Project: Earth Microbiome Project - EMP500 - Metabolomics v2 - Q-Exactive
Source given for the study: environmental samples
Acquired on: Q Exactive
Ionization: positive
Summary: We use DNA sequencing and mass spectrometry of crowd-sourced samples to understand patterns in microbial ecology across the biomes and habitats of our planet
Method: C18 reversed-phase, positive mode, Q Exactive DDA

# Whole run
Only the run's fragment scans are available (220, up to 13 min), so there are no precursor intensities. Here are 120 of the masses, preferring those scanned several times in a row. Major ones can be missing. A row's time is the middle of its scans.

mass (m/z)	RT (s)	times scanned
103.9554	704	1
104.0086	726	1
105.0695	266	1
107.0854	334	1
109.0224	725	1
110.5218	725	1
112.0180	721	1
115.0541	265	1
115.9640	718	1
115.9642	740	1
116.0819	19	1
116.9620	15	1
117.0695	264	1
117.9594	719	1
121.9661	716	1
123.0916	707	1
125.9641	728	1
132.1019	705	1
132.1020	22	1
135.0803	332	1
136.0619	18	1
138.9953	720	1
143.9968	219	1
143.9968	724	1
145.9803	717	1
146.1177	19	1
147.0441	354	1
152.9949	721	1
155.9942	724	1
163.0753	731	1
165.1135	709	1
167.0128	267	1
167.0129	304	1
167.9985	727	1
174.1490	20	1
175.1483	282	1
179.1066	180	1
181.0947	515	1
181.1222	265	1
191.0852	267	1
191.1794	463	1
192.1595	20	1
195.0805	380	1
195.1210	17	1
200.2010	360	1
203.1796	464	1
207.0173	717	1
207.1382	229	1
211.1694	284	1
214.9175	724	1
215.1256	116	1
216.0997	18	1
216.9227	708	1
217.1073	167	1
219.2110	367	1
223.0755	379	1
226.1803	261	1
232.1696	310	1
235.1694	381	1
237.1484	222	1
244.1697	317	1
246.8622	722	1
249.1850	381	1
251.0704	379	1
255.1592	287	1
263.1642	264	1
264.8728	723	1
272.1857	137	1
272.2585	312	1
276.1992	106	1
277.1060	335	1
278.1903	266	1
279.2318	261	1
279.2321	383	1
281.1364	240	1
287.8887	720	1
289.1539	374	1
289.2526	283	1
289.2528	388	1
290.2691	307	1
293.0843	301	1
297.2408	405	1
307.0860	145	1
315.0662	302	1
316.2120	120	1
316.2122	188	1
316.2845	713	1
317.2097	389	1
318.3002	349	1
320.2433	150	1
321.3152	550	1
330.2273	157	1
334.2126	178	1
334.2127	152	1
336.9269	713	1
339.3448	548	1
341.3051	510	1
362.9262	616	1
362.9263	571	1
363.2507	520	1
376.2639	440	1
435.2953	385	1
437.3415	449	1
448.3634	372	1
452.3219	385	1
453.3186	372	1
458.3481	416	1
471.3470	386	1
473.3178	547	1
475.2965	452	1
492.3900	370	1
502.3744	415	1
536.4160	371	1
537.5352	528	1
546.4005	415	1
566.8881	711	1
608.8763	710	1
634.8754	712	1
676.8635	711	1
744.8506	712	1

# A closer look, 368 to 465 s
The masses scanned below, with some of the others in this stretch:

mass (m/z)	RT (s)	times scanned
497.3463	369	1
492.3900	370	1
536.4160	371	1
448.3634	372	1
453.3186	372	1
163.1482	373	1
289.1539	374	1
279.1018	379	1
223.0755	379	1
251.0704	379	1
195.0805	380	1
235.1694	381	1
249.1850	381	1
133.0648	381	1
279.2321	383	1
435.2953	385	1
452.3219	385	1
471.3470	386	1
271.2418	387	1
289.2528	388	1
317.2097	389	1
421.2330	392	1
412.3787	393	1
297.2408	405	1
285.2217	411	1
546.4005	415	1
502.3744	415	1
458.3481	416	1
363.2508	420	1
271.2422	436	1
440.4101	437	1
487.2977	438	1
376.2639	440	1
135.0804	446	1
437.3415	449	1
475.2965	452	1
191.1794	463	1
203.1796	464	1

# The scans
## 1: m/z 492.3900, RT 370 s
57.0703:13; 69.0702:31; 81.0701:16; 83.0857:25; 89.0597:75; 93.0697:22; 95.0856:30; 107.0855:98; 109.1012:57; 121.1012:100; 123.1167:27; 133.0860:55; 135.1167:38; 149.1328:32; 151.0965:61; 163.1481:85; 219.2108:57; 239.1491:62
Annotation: Ion C26H54NO7+, likely [M+NH4]+ of C26H50O7; structure open.
Fragment ions:
  57.0703 C4H9+
  69.0702 C5H9+
  81.0701 C6H9+
  83.0857 C6H11+
  93.0697 C7H9+
  95.0856 C7H11+
  107.0855 C8H11+
  109.1012 C8H13+
  121.1012 C9H13+
  123.1167 C9H15+
  135.1167 C10H15+
  149.1328 C11H17+
  151.0965 C6H15O4+
  163.1481 C12H19+
  219.2108 C16H27+
  239.1491 C10H23O6+

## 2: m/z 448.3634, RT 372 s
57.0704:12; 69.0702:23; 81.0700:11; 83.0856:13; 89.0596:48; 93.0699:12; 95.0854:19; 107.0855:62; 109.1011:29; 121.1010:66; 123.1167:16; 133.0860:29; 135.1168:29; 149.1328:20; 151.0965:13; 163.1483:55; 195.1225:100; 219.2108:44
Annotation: Ion C24H50NO6+, likely [M+NH4]+ of C24H46O6; structure open.
Fragment ions:
  57.0704 C4H9+
  69.0702 C5H9+
  81.0700 C6H9+
  83.0856 C6H11+
  93.0699 C7H9+
  95.0854 C7H11+
  107.0855 C8H11+
  109.1011 C8H13+
  121.1010 C9H13+
  123.1167 C9H15+
  135.1168 C10H15+
  149.1328 C11H17+
  151.0965 C6H15O4+
  163.1483 C12H19+
  195.1225 C8H19O5+
  219.2108 C16H27+

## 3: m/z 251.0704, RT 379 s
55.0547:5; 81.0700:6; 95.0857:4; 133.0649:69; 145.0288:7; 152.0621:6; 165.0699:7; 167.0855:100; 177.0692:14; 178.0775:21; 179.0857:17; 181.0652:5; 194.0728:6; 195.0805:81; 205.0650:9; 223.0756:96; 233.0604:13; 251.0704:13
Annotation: Ion formula C16H11O3+; adduct and structure open.
Fragment ions:
  145.0288 C9H5O2+
  165.0699 C13H9+ loss of C3H2O3
  167.0855 C13H11+ loss of C3O3
  177.0692 C14H9+ loss of C2H2O3
  178.0775 C14H10+•
  179.0857 C14H11+ loss of C2O3
  181.0652 C13H9O+ loss of C3H2O2
  195.0805 C14H11O+ loss of C2O2
  205.0650 C15H9O+ loss of CH2O2
  223.0756 C15H11O2+ loss of CO
  233.0604 C16H9O2+ loss of H2O
  251.0704 C16H11O3+ (precursor)

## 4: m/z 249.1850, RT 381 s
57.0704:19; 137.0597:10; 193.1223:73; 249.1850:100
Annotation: Ion formula C16H25O2+; adduct and structure open.
Fragment ions:
  57.0704 C4H9+
  137.0597 C8H9O2+
  193.1223 C12H17O2+ loss of C4H8
  249.1850 C16H25O2+ (precursor)

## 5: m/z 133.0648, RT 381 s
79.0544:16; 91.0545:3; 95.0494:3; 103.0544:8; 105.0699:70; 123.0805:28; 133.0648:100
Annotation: Ion formula C9H9O+; adduct and structure open. Likely class: Benzene and substituted derivatives.
Fragment ions:
  79.0544 C6H7+ loss of C3H2O
  91.0545 C7H7+ loss of C2H2O
  95.0494 C6H7O+ loss of C3H2
  103.0544 C8H7+ loss of CH2O
  105.0699 C8H9+ loss of CO
  133.0648 C9H9O+ (precursor)

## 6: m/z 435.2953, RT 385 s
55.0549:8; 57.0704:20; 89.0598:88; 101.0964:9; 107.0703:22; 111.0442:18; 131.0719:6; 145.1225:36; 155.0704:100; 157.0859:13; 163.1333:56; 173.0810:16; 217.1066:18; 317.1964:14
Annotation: C22H42O8, seen as [M+H]+. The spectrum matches Bis[2-(2-butoxyethoxy)ethyl] hexandioate, CCCCOCCOCCOC(=O)CCCCC(=O)OCCOCCOCCCC (MSI level 2).
Fragment ions:
  55.0549 C4H7+
  57.0704 C4H9+
  89.0598 C4H9O2+
  101.0964 C6H13O+
  107.0703 C4H11O3+
  111.0442 C6H7O2+
  145.1225 C8H17O2+
  155.0704 C8H11O3+
  157.0859 C8H13O3+
  163.1333 C8H19O3+
  173.0810 C8H13O4+
  217.1066 C10H17O5+
  317.1964 C16H29O6+

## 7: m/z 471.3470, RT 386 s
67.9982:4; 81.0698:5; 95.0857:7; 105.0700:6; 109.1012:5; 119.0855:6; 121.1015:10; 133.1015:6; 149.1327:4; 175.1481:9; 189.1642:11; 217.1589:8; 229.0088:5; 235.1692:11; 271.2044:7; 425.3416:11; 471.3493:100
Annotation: Ion formula C30H47O4+; adduct and structure open. Likely class: Prenol lipids.
Fragment ions:
  81.0698 C6H9+
  95.0857 C7H11+
  105.0700 C8H9+
  109.1012 C8H13+
  119.0855 C9H11+
  121.1015 C9H13+
  133.1015 C10H13+
  149.1327 C11H17+
  175.1481 C13H19+
  189.1642 C14H21+
  217.1589 C15H21O+
  235.1692 C15H23O2+
  425.3416 C29H45O2+ loss of CH2O2
  471.3493 C30H47O4+ (precursor)

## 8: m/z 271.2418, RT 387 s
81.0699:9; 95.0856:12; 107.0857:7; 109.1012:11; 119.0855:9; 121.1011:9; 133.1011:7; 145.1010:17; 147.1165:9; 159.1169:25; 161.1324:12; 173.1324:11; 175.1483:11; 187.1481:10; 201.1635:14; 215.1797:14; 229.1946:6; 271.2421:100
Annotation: Ion formula C20H31+; adduct and structure open.
Fragment ions:
  81.0699 C6H9+
  95.0856 C7H11+
  107.0857 C8H11+
  109.1012 C8H13+
  119.0855 C9H11+
  121.1011 C9H13+
  133.1011 C10H13+
  145.1010 C11H13+
  147.1165 C11H15+
  159.1169 C12H15+
  161.1324 C12H17+
  173.1324 C13H17+ loss of C7H14
  175.1483 C13H19+ loss of C7H12
  187.1481 C14H19+ loss of C6H12
  201.1635 C15H21+ loss of C5H10
  215.1797 C16H23+ loss of C4H8
  229.1946 C17H25+ loss of C3H6
  271.2421 C20H31+ (precursor)

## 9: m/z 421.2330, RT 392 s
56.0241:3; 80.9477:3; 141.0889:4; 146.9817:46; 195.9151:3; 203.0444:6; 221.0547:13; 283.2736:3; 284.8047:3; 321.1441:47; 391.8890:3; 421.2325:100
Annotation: Ion C18H39NaO7P+, likely [M+Na]+ of C18H39O7P; structure open. Likely class: Organic phosphoric acids and derivatives.
Chance of each structure for C18H39O7P [M+Na]+:
  Tri(butoxyethyl)phosphate, CCCCOCCOP(=O)(OCCOCCCC)OCCOCCCC, p=0.17
  other, p=0.83
Fragment ions:
  141.0889 C6H14NaO2+
  146.9817 C2H5NaO4P+
  203.0444 C6H13NaO4P+
  221.0547 C6H15NaO5P+
  321.1441 C12H27NaO6P+
  421.2325 C18H39NaO7P+ (precursor)

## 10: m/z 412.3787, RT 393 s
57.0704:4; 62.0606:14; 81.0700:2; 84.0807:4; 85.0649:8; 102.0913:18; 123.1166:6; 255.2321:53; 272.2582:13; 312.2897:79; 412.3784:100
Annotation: Ion C25H50NO3+, likely [M+H]+ of C25H49NO3; structure open.
Chance of each structure for C25H49NO3 [M+H]+:
  CCCCCCCCCCCCCC(=O)OCCN1C(C)(C)CC(O)CC1(C)C (in silico), p=0.18
  other, p=0.82
Fragment ions:
  57.0704 C4H9+
  62.0606 C2H8NO+
  84.0807 C5H10N+
  85.0649 C5H9O+
  102.0913 C5H12NO+
  123.1166 C9H15+
  255.2321 C16H31O2+
  272.2582 C16H34NO2+
  312.2897 C19H38NO2+
  412.3784 C25H50NO3+ (precursor)

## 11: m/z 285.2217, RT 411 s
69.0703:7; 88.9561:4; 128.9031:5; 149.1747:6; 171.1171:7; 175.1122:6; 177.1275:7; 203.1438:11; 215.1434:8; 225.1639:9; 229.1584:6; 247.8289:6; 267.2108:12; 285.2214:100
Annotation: Ion formula C20H29O+; adduct and structure open.
Chance of each structure for C20H30O2 [M+H-H2O]+:
  Oryzalexin A, C=CC1(C)C=C2C(=O)CC3C(C)(C)C(O)CCC3(C)C2CC1, p=0.11
  C=CC1(C)CCC2=C(C1=O)C(O)CC1C(C)(C)CCCC21C, p=0.04
  other, p=0.85
Fragment ions:
  69.0703 C5H9+
  171.1171 C13H15+
  175.1122 C12H15O+
  177.1275 C12H17O+
  203.1438 C14H19O+ loss of C6H10
  215.1434 C15H19O+ loss of C5H10
  225.1639 C17H21+ loss of C3H8O
  229.1584 C16H21O+ loss of C4H8
  267.2108 C20H27+ loss of H2O
  285.2214 C20H29O+ (precursor)

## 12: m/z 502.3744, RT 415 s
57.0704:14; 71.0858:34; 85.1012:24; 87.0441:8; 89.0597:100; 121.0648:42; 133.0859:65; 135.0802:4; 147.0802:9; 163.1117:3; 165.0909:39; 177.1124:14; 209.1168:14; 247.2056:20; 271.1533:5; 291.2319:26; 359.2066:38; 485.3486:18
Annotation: Ion formula C27H52NO7+; adduct and structure open. Likely class: Benzene and substituted derivatives.
Fragment ions:
  57.0704 C4H9+
  71.0858 C5H11+
  85.1012 C6H13+
  87.0441 C4H7O2+
  121.0648 C8H9O+
  147.0802 C10H11O+
  165.0909 C10H13O2+
  209.1168 C12H17O3+
  247.2056 C17H27O+
  271.1533 C14H23O5+
  359.2066 C18H31O7+
  485.3486 C27H49O7+ loss of NH3

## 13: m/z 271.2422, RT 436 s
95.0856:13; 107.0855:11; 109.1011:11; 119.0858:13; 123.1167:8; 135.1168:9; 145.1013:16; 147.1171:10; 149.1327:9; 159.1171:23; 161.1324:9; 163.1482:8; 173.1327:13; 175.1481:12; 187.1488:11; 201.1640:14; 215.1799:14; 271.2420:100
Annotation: Ion formula C20H31+; adduct and structure open.
Fragment ions:
  95.0856 C7H11+
  107.0855 C8H11+
  109.1011 C8H13+
  119.0858 C9H11+
  123.1167 C9H15+
  135.1168 C10H15+
  145.1013 C11H13+
  147.1171 C11H15+
  149.1327 C11H17+
  159.1171 C12H15+
  161.1324 C12H17+
  163.1482 C12H19+
  173.1327 C13H17+ loss of C7H14
  175.1481 C13H19+ loss of C7H12
  187.1488 C14H19+ loss of C6H12
  201.1640 C15H21+ loss of C5H10
  215.1799 C16H23+ loss of C4H8
  271.2420 C20H31+ (precursor)

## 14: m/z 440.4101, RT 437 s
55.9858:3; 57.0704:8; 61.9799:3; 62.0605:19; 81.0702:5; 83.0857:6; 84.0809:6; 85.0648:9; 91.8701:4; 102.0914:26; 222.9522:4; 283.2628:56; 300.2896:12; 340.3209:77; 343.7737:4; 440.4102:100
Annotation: Ion C27H54NO3+, likely [M+H]+ of C27H53NO3; structure open. Likely class: Fatty Acyls.
Chance of each structure for C27H53NO3 [M+H]+:
  CCCCCCCCCCCCCCCC(=O)OCCN1C(C)(C)CC(O)CC1(C)C (in silico), p=0.20
  other, p=0.80
Fragment ions:
  57.0704 C4H9+
  62.0605 C2H8NO+
  81.0702 C6H9+
  83.0857 C6H11+
  84.0809 C5H10N+
  85.0648 C5H9O+
  102.0914 C5H12NO+
  283.2628 C18H35O2+
  300.2896 C18H38NO2+
  340.3209 C21H42NO2+
  440.4102 C27H54NO3+ (precursor)

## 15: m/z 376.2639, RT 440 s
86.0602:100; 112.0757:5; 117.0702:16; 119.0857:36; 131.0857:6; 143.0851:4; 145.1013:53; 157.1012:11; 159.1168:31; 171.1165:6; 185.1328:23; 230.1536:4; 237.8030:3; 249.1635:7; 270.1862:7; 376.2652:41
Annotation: Ion formula probably C26H34NO+.
Fragment ions:
  86.0602 C4H8NO+
  112.0757 C6H10NO+
  117.0702 C9H9+
  119.0857 C9H11+
  131.0857 C10H11+
  143.0851 C11H11+
  145.1013 C11H13+
  157.1012 C12H13+
  159.1168 C12H15+
  171.1165 C13H15+
  185.1328 C14H17+
  230.1536 C15H20NO+
  249.1635 C19H21+
  270.1862 C18H24NO+
  376.2652 C26H34NO+ (precursor)

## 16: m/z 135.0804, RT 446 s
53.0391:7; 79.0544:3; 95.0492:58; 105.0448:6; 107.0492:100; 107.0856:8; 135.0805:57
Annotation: Ion formula C9H11O+; adduct and structure open.
Fragment ions:
  53.0391 C4H5+ loss of C5H6O
  95.0492 C6H7O+ loss of C3H4
  107.0492 C7H7O+ loss of C2H4
  107.0856 C8H11+ loss of CO
  135.0805 C9H11O+ (precursor)

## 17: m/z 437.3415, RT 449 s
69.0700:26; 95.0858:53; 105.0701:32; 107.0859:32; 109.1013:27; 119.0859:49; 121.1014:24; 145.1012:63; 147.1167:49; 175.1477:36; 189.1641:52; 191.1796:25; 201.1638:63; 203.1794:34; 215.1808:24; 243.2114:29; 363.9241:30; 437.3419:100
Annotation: Ion formula C30H45O2+; adduct and structure open. Likely class: Prenol lipids.
Fragment ions:
  69.0700 C5H9+
  95.0858 C7H11+
  105.0701 C8H9+
  107.0859 C8H11+
  109.1013 C8H13+
  119.0859 C9H11+
  121.1014 C9H13+
  145.1012 C11H13+
  147.1167 C11H15+
  175.1477 C13H19+
  189.1641 C14H21+
  191.1796 C14H23+
  201.1638 C15H21+
  203.1794 C15H23+
  243.2114 C18H27+
  437.3419 C30H45O2+ (precursor)

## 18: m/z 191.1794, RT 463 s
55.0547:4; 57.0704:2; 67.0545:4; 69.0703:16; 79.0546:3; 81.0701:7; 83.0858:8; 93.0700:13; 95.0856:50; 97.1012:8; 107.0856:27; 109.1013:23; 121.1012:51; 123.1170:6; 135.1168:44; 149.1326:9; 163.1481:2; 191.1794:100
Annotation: Ion formula C14H23+; adduct and structure open.
Fragment ions:
  55.0547 C4H7+
  57.0704 C4H9+
  67.0545 C5H7+
  69.0703 C5H9+
  79.0546 C6H7+
  81.0701 C6H9+
  83.0858 C6H11+
  93.0700 C7H9+ loss of C7H14
  95.0856 C7H11+ loss of C7H12
  97.1012 C7H13+ loss of C7H10
  107.0856 C8H11+ loss of C6H12
  109.1013 C8H13+ loss of C6H10
  121.1012 C9H13+ loss of C5H10
  123.1170 C9H15+ loss of C5H8
  135.1168 C10H15+ loss of C4H8
  149.1326 C11H17+ loss of C3H6
  163.1481 C12H19+ loss of C2H4
  191.1794 C14H23+ (precursor)

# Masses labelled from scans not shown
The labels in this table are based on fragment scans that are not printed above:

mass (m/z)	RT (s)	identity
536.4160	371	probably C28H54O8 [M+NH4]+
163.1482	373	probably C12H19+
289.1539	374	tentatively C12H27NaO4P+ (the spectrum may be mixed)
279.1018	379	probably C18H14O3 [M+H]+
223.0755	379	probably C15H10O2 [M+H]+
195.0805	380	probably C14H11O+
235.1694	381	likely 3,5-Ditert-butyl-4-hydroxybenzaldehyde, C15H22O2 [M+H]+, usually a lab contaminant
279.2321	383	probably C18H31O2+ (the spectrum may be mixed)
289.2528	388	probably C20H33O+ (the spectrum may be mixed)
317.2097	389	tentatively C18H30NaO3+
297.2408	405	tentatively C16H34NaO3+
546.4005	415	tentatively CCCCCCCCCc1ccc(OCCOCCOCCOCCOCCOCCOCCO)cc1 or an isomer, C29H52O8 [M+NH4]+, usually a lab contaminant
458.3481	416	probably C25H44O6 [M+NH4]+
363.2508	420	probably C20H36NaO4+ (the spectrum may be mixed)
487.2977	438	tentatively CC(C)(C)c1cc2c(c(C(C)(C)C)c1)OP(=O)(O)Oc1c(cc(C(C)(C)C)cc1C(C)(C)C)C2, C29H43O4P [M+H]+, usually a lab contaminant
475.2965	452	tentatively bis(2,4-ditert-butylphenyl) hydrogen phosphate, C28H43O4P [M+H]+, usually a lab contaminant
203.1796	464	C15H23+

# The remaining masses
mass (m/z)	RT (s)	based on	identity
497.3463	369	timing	probably [M+Na]+ of the molecule that gives 492.3900 (C26H50O7)
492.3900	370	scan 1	probably C26H50O7 [M+NH4]+
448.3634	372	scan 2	probably C24H46O6 [M+NH4]+
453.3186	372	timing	probably [M+Na]+ of the molecule that gives 448.3634 (C24H46O6)
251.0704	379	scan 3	C16H11O3+
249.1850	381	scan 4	C16H25O2+
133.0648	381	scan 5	C9H9O+
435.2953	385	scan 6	putatively Bis[2-(2-butoxyethoxy)ethyl] hexandioate, C22H42O8 [M+H]+, usually a lab contaminant
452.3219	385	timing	probably [M+NH4]+ of the molecule that gives 435.2953 (putatively Bis[2-(2-butoxyethoxy)ethyl] hexandioate), usually a lab contaminant
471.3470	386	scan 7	C30H47O4+
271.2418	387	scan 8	C20H31+
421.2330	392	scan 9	probably C18H39O7P [M+Na]+
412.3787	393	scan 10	probably C25H49NO3 [M+H]+
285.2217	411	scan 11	C20H29O+
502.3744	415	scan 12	C27H52NO7+
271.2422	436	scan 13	C20H31+
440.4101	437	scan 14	probably C27H53NO3 [M+H]+
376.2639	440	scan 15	tentatively C26H34NO+
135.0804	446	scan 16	C9H11O+
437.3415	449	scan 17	C30H45O2+
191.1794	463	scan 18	C14H23+

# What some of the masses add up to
- At 370 s, 2 masses probably come from one molecule, C26H50O7: 492.3900 [M+NH4]+ and 497.3463 [M+Na]+.
- At 372 s, 2 masses probably come from one molecule, C24H46O6: 448.3634 [M+NH4]+ and 453.3186 [M+Na]+.
- At 385 s, 2 masses probably come from one molecule, putatively Bis[2-(2-butoxyethoxy)ethyl] hexandioate (C22H42O8), usually a lab contaminant: 435.2953 [M+H]+ and 452.3219 [M+NH4]+.